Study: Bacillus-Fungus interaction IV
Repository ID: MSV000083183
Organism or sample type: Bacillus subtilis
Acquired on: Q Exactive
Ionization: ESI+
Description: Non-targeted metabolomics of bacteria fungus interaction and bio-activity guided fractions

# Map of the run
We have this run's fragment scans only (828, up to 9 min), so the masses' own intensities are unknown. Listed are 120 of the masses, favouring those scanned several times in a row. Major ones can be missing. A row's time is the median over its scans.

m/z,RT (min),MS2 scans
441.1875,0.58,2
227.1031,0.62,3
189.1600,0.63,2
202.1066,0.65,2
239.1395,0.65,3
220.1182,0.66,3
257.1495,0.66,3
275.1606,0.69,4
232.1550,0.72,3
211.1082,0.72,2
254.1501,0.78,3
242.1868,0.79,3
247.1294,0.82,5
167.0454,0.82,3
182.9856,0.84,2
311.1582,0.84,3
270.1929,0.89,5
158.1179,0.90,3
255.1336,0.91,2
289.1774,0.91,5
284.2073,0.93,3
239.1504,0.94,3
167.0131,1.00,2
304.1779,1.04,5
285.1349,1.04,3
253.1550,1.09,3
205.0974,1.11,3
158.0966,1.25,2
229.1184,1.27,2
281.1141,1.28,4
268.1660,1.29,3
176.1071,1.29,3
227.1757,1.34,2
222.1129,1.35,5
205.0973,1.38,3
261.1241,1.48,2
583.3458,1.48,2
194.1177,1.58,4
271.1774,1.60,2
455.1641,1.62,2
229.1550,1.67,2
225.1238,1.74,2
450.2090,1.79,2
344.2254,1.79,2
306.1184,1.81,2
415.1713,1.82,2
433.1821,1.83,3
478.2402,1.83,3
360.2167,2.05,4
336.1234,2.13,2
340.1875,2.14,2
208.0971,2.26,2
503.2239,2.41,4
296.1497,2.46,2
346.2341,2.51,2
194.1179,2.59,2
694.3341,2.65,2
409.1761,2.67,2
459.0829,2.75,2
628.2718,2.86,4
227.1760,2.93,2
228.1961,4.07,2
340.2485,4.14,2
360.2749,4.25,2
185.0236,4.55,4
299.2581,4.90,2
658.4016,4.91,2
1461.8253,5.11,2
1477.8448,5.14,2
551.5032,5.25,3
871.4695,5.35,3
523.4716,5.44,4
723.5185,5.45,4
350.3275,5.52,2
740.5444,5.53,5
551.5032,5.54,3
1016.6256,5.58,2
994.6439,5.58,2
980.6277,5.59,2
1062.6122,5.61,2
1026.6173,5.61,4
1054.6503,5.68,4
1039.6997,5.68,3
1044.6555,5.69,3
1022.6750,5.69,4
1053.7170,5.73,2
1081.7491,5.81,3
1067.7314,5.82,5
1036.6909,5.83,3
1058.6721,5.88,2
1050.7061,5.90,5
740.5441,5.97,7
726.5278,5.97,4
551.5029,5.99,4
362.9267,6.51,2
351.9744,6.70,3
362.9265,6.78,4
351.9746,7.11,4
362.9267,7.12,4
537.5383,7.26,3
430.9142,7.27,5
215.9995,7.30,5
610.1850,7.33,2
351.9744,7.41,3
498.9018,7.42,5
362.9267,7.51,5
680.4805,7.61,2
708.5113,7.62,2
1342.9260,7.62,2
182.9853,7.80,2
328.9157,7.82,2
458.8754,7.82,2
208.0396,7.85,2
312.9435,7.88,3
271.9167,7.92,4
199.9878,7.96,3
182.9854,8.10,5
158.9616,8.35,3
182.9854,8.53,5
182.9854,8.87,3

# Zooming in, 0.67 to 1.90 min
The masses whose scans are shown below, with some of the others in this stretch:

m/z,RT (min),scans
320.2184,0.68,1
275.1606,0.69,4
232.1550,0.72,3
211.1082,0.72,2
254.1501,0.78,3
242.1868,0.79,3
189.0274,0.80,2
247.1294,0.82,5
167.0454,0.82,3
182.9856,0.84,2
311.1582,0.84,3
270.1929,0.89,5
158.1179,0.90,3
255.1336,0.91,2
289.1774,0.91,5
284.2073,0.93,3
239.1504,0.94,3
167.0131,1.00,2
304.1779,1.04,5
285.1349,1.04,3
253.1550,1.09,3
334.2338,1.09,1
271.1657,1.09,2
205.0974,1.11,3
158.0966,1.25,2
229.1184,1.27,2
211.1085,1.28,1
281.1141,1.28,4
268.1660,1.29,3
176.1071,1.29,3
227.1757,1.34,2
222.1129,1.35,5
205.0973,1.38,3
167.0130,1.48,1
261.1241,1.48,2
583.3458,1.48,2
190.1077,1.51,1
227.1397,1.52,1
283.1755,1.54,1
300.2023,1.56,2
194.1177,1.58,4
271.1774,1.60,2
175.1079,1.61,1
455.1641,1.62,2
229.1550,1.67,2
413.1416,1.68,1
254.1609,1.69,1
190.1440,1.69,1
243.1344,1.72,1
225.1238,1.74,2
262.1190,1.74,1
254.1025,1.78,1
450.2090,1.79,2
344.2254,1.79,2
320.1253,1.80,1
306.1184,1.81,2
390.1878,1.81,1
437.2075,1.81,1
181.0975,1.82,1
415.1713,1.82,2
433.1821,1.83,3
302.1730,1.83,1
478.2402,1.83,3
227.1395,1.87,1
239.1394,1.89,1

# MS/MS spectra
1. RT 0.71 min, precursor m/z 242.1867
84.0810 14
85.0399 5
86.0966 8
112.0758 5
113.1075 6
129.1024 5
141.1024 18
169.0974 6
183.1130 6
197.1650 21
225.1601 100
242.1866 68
Peaks explained: 225.1601 C12H21N2O2+, 197.1650 C11H21N2O+, 141.1024 C7H13N2O+, 84.0810 C5H10N+. C12H24N3O2+; most likely C12H23N3O2 as [M+H]+. No structure assigned.
Ranked candidates for C12H23N3O2 [M+H]+:
3-(4-aminobutyl)-6-(2-methylpropyl)piperazine-2,5-dione, CC(C)CC1NC(=O)C(CCCCN)NC1=O, p=0.40
3-(4-aminobutyl)-6-[(2S)-butan-2-yl]piperazine-2,5-dione, CCC(C)C1NC(=O)C(CCCCN)NC1=O (in silico), p=0.10
none of these, p=0.50

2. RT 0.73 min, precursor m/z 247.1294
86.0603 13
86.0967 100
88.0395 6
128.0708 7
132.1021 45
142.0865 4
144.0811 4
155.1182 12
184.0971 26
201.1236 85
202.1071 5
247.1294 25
Assigned ions: 201.1236 C9H17N2O3+, 184.0971 C9H14NO3+, 132.1021 C6H14NO2+, 86.0967 C5H12N+. C10H19N2O5+; most likely C10H18N2O5 as [M+H]+. No structure assigned.
Ranked candidates for C10H18N2O5 [M+H]+:
beta-Aspartylleucine, CC(C)CC(NC(=O)CC(N)C(=O)O)C(=O)O, p=0.43
Asp-Ile, CCC(C)C(NC(=O)C(N)CC(=O)O)C(=O)O, p=0.03
none of these, p=0.54

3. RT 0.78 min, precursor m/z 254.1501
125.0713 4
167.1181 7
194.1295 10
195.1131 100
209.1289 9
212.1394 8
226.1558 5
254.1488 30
Fragment formulas: 209.1289 C11H17N2O2+, 195.1131 C10H15N2O2+, 194.1295 C10H16N3O+. C12H20N3O3+; most likely C12H19N3O3 as [M+H]+. No structure assigned.
Ranked candidates for C12H19N3O3 [M+H]+:
CC(=O)NCCCC1NC(=O)C2CCCN2C1=O (in silico), p=0.22
none of these, p=0.78

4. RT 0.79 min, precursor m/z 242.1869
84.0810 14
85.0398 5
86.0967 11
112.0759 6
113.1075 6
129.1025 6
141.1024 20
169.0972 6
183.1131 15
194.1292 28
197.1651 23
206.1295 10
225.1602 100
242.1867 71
C12H24N3O2+; most likely C12H23N3O2 as [M+H]+. No structure assigned.
Ranked candidates for C12H23N3O2 [M+H]+:
3-(4-aminobutyl)-6-(2-methylpropyl)piperazine-2,5-dione, CC(C)CC1NC(=O)C(CCCCN)NC1=O, p=0.22
3-(4-aminobutyl)-6-[(2S)-butan-2-yl]piperazine-2,5-dione, CCC(C)C1NC(=O)C(CCCCN)NC1=O (in silico), p=0.03
none of these, p=0.75

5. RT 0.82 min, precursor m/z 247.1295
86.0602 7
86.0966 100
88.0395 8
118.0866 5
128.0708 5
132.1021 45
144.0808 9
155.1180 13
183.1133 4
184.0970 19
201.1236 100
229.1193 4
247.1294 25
C10H19N2O5+; most likely C10H18N2O5 as [M+H]+. No structure assigned.
Ranked candidates for C10H18N2O5 [M+H]+:
beta-Aspartylleucine, CC(C)CC(NC(=O)CC(N)C(=O)O)C(=O)O, p=0.43
Asp-Ile, CCC(C)C(NC(=O)C(N)CC(=O)O)C(=O)O, p=0.03
none of these, p=0.54

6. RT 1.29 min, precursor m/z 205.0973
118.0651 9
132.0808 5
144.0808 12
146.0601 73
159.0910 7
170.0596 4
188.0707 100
Tryptophan, C11H12N2O2, [M+H]+, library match (level 2). SMILES NC(Cc1c[nH]c2ccccc12)C(=O)O The isomer O=C(O)CNCc1c[nH]c2ccccc12 fits about as well.

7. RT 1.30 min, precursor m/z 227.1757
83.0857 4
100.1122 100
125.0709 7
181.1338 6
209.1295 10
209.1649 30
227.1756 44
Fragment formulas: 209.1649 C12H21N2O+, 100.1122 C6H14N+. Ion formula C12H23N2O2+; adduct and structure open.

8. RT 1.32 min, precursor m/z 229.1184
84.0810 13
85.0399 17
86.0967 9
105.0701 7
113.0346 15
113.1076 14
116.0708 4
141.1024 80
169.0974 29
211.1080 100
C10H17N2O4+; most likely C10H16N2O4 as [M+H]+. No structure assigned.
Ranked candidates for C10H16N2O4 [M+H]+:
CC(C)CC1NC(=O)C(CC(=O)O)NC1=O, p=0.17
2-(5-butan-2-yl-3,6-dioxopiperazin-2-yl)acetic acid, CCC(C)C1NC(=O)C(CC(=O)O)NC1=O (in silico), p=0.04
none of these, p=0.79

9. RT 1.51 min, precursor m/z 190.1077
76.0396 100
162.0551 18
Ion formula C8H16NO4+; adduct and structure open. Likely class: Carboxylic acids and derivatives.

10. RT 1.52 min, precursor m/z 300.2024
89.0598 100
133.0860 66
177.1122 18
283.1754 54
Best structure, with high confidence: Hexaethylene glycol, OCCOCCOCCOCCOCCOCCO (C12H26O7, [M+NH4]+).
Ranked candidates for C12H26O7 [M+NH4]+:
Hexaethylene glycol, OCCOCCOCCOCCOCCOCCO, p=0.94
none of these, p=0.06

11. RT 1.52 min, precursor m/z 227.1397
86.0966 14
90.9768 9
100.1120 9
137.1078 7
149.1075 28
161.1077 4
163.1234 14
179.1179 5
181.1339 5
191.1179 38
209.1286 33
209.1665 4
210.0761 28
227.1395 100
C11H19N2O3+; most likely C11H18N2O3 as [M+H]+. No structure assigned.
Ranked candidates for C11H18N2O3 [M+H]+:
Cc1nc(C)c(CC(O)C(O)CO)nc1C (in silico), p=0.12
none of these, p=0.88

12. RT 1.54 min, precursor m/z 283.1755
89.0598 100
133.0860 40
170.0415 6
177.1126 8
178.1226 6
Comes out with scan 10, and the two masses fit one molecule, C12H26O7, as [M+NH4]+ there and [M+H]+ here. Likely Hexaethylene glycol, OCCOCCOCCOCCOCCOCCO (C12H26O7, [M+H]+). Likely class: Organooxygen compounds.
Ranked candidates for C12H26O7 [M+H]+:
Hexaethylene glycol, OCCOCCOCCOCCOCCOCCO, p=0.82
none of these, p=0.18

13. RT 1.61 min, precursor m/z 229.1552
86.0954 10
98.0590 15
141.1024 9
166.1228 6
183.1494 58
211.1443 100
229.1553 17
Assigned product ions: 211.1443 C11H19N2O2+, 183.1494 C10H19N2O+. C11H21N2O3+; most likely C11H20N2O3 as [M+H]+. No structure assigned.
Ranked candidates for C11H20N2O3 [M+H]+:
CC(C)CC1NC(=O)C(CCCO)NC1=O (in silico), p=0.09
5S-hydroxynorvaline-S-Ile, CCC(C)C1NC(=O)C(CCCO)NC1=O, p=0.04
none of these, p=0.87

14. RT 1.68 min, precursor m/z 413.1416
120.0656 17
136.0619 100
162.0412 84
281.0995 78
Assigned product ions: 162.0412 C6H4N5O+, 136.0619 C5H6N5+, 120.0656 C4H10NO3+. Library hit: N6-Threonylcarbamoyladenosine; C15H20N6O8; [M+H]+; n1cnc(NC(=O)NC(C(=O)O)C(C)O)c2ncn(C3OC(CO)C(O)C3O)c12.

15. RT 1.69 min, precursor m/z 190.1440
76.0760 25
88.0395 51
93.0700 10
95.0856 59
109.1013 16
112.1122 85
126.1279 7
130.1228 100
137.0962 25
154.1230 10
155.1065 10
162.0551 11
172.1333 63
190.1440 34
Assigned ions: 172.1333 C9H18NO2+, 130.1228 C7H16NO+, 112.1122 C7H14N+. C9H20NO3+; most likely C9H19NO3 as [M+H]+. No structure assigned.
Ranked candidates for C9H19NO3 [M+H]+:
CCCCCC(O)C(N)CC(=O)O (in silico), p=0.19
CCCCC(O)CC(N)CC(=O)O (in silico), p=0.03
none of these, p=0.78

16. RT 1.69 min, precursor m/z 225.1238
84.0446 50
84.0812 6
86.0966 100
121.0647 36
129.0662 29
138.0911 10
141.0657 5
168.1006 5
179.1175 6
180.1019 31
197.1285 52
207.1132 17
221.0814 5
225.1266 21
Ion formula probably C11H17N2O3+.

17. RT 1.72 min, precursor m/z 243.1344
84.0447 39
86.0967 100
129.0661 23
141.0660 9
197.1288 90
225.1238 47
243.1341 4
C11H19N2O4+; most likely C11H18N2O4 as [M+H]+. No structure assigned.
Ranked candidates for C11H18N2O4 [M+H]+:
3-(5-butan-2-yl-3,6-dioxopiperazin-2-yl)propanoic acid, CCC(C)C1NC(=O)C(CCC(=O)O)NC1=O, p=0.07
PyroglutamylIsoleucine, CCC(C)C(NC(=O)C1CCC(=O)N1)C(=O)O, p=0.06
Pyroglutamylleucine, CC(C)CC(NC(=O)C1CCC(=O)N1)C(=O)O, p=0.05
none of these, p=0.82

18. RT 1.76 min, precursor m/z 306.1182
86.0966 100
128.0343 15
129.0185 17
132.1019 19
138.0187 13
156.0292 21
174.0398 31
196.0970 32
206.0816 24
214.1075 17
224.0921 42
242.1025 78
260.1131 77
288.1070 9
Assigned product ions: 260.1131 C11H18NO6+, 242.1025 C11H16NO5+, 86.0966 C5H12N+. Ion formula C12H20NO8+; adduct and structure open.

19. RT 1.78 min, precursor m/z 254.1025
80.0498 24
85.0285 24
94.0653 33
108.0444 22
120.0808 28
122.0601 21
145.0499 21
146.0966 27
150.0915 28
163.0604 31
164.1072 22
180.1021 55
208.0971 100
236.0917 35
C12H16NO5+; most likely C12H15NO5 as [M+H]+. No structure assigned.
Ranked candidates for C12H15NO5 [M+H]+:
O=Cc1ccc(CO)n1CCCCC(=O)C(=O)O (in silico), p=0.07
2-(2-formylpyrrol-1-yl)heptanedioic acid, O=Cc1cccn1C(CCCCC(=O)O)C(=O)O, p=0.04
none of these, p=0.89

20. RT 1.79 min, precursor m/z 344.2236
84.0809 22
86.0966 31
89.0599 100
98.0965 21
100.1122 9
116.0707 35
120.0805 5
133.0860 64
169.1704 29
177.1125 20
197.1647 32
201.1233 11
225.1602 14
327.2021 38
By mass alone: 133.0860 C6H13O3+, 116.0707 C5H10NO2+, 89.0599 C4H9O2+, 86.0966 C5H12N+, 84.0809 C5H10N+.

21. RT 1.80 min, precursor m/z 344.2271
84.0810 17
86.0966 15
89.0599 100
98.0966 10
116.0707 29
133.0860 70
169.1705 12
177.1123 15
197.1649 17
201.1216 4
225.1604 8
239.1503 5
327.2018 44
Ion formula C14H34NO8+; adduct and structure open.

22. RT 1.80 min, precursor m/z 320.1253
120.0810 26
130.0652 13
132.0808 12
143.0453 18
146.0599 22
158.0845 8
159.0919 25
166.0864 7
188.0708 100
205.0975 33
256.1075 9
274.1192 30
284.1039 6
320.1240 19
Mass differences fit CH2O2 to 274.1192. Peaks explained: 274.1192 C14H16N3O3+, 205.0975 C11H13N2O2+, 188.0708 C11H10NO2+. [M+H]+ of C15H17N3O5; a weak lead is NC(CC(=O)NC(Cc1c[nH]c2ccccc12)C(=O)O)C(=O)O or something close to it. Likely class: Carboxylic acids and derivatives.
Ranked candidates for C15H17N3O5 [M+H]+:
NC(CC(=O)NC(Cc1c[nH]c2ccccc12)C(=O)O)C(=O)O, p=0.40
aspartyltryptophan, NC(CC(=O)O)C(=O)NC(Cc1c[nH]c2ccccc12)C(=O)O, p=0.21
none of these, p=0.39

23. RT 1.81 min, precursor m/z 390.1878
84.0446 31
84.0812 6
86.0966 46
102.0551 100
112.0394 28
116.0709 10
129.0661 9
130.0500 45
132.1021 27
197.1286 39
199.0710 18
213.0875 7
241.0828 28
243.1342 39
C16H28N3O8+; most likely C16H27N3O8 as [M+H]+. No structure assigned.

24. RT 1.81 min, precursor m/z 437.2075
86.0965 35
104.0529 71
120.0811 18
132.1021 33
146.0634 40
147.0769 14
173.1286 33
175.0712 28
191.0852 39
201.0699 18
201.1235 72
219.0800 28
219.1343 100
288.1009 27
By mass alone: 173.1286 C8H17N2O2+, 147.0769 C5H11N2O3+, 132.1021 C6H14NO2+, 120.0811 C8H10N+, 86.0965 C5H12N+. Candidate ion formulas, none certain: C17H33N4O7S+, score 0.08.

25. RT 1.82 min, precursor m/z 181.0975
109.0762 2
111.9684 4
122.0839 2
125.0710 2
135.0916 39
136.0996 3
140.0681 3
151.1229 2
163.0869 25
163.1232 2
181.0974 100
Ion formula C9H13N2O2+; adduct and structure open.

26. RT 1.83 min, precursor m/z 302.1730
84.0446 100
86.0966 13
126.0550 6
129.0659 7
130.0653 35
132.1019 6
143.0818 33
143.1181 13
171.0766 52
Fragments: 171.0766 C7H11N2O3+, 143.1181 C7H15N2O+, 143.0818 C6H11N2O2+, 130.0653 C9H8N+, 86.0966 C5H12N+, 84.0446 C4H6NO+. C13H24N3O5+; most likely C13H23N3O5 as [M+H]+. No structure assigned. Likely class: Carboxylic acids and derivatives.

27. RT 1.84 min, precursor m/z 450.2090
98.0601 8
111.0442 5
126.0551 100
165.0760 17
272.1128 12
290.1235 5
C18H32N3O10+; most likely C18H28N2O10 as [M+NH4]+. No structure assigned.

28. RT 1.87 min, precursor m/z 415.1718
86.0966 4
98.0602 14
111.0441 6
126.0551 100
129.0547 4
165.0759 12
Ion formula probably C18H27N2O9+. This ion alone may not settle the call.

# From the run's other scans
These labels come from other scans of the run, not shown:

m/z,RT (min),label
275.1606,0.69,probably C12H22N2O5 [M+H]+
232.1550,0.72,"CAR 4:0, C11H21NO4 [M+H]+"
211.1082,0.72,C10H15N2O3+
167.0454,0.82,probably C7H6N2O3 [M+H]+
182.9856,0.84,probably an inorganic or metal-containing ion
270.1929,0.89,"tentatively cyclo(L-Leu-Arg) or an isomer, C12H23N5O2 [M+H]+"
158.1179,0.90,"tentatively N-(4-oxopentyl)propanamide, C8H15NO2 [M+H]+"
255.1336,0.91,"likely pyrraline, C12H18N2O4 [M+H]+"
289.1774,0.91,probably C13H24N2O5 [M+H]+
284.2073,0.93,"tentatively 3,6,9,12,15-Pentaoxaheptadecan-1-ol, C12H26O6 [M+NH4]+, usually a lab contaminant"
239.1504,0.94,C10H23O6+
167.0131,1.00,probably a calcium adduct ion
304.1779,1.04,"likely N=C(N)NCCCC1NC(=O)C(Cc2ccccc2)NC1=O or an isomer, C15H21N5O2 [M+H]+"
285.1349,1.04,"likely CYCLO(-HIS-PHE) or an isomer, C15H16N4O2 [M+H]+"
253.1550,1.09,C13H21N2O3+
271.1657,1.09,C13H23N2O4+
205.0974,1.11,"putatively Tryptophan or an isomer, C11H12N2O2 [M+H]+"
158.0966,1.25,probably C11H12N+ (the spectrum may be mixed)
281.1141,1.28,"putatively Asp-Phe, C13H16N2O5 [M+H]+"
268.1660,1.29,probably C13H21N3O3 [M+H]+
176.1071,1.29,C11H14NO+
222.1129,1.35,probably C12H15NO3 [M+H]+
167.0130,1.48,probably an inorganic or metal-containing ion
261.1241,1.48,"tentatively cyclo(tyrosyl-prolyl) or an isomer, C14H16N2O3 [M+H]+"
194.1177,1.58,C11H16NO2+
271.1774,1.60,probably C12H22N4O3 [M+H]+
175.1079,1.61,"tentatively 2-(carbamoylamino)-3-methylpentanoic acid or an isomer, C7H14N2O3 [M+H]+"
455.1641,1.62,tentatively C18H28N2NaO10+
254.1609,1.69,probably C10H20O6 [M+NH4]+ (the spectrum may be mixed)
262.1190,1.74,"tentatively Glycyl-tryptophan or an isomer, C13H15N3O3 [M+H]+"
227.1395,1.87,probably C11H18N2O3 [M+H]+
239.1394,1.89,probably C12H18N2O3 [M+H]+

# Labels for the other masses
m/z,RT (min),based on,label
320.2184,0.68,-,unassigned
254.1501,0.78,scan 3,probably C12H19N3O3 [M+H]+
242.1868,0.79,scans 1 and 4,probably C12H23N3O2 [M+H]+
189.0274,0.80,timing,probably [M+Na]+ of the molecule that gives 167.0454 (C7H6N2O3)
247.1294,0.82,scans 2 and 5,probably C10H18N2O5 [M+H]+
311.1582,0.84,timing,probably [M+Na]+ of the molecule that gives 289.1774 (C13H24N2O5)
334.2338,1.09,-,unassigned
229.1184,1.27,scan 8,probably C10H16N2O4 [M+H]+
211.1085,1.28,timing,probably [M+H-H2O]+ of the molecule that gives 229.1184 (C10H16N2O4)
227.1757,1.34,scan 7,C12H23N2O2+
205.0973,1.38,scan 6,"putatively Tryptophan or an isomer, C11H12N2O2 [M+H]+"
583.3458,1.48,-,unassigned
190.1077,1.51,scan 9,C8H16NO4+
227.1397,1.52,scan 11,probably C11H18N2O3 [M+H]+
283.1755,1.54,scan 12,"likely Hexaethylene glycol, C12H26O7 [M+H]+, usually a lab contaminant"
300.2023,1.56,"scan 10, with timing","probably [M+NH4]+ of the molecule that gives 283.1755 (likely Hexaethylene glycol), usually a lab contaminant"
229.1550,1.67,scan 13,probably C11H20N2O3 [M+H]+
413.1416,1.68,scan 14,"putatively N6-Threonylcarbamoyladenosine, C15H20N6O8 [M+H]+"
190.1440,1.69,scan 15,probably C9H19NO3 [M+H]+
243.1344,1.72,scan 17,probably C11H18N2O4 [M+H]+
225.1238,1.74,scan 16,tentatively C11H17N2O3+
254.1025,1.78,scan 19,probably C12H15NO5 [M+H]+
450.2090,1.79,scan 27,probably C18H28N2O10 [M+NH4]+
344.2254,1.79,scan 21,C14H34NO8+
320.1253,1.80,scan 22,"tentatively NC(CC(=O)NC(Cc1c[nH]c2ccccc12)C(=O)O)C(=O)O or an isomer, C15H17N3O5 [M+H]+"
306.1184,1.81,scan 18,C12H20NO8+
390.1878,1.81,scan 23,probably C16H27N3O8 [M+H]+
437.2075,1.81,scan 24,unassigned
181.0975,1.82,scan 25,C9H13N2O2+
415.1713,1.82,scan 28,tentatively C18H27N2O9+
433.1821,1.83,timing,probably [M+H]+ of the molecule that gives 450.2090 (C18H28N2O10)
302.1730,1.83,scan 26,probably C13H23N3O5 [M+H]+
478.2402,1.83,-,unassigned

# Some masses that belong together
- At 0.82 min, 2 masses probably come from one molecule, C7H6N2O3: 167.0454 [M+H]+ and 189.0274 [M+Na]+.
- At 0.91 min, 2 masses probably come from one molecule, C13H24N2O5: 289.1774 [M+H]+ and 311.1582 [M+Na]+.
- At 1.27 min, 2 masses probably come from one molecule, C10H16N2O4: 229.1184 [M+H]+ and 211.1085 [M+H-H2O]+.
- At 1.54 min, 2 masses probably come from one molecule, likely Hexaethylene glycol (C12H26O7), usually a lab contaminant: 283.1755 [M+H]+ and 300.2023 [M+NH4]+.
- At 1.79 min, 2 masses probably come from one molecule, C18H28N2O10: 450.2090 [M+NH4]+ and 433.1821 [M+H]+.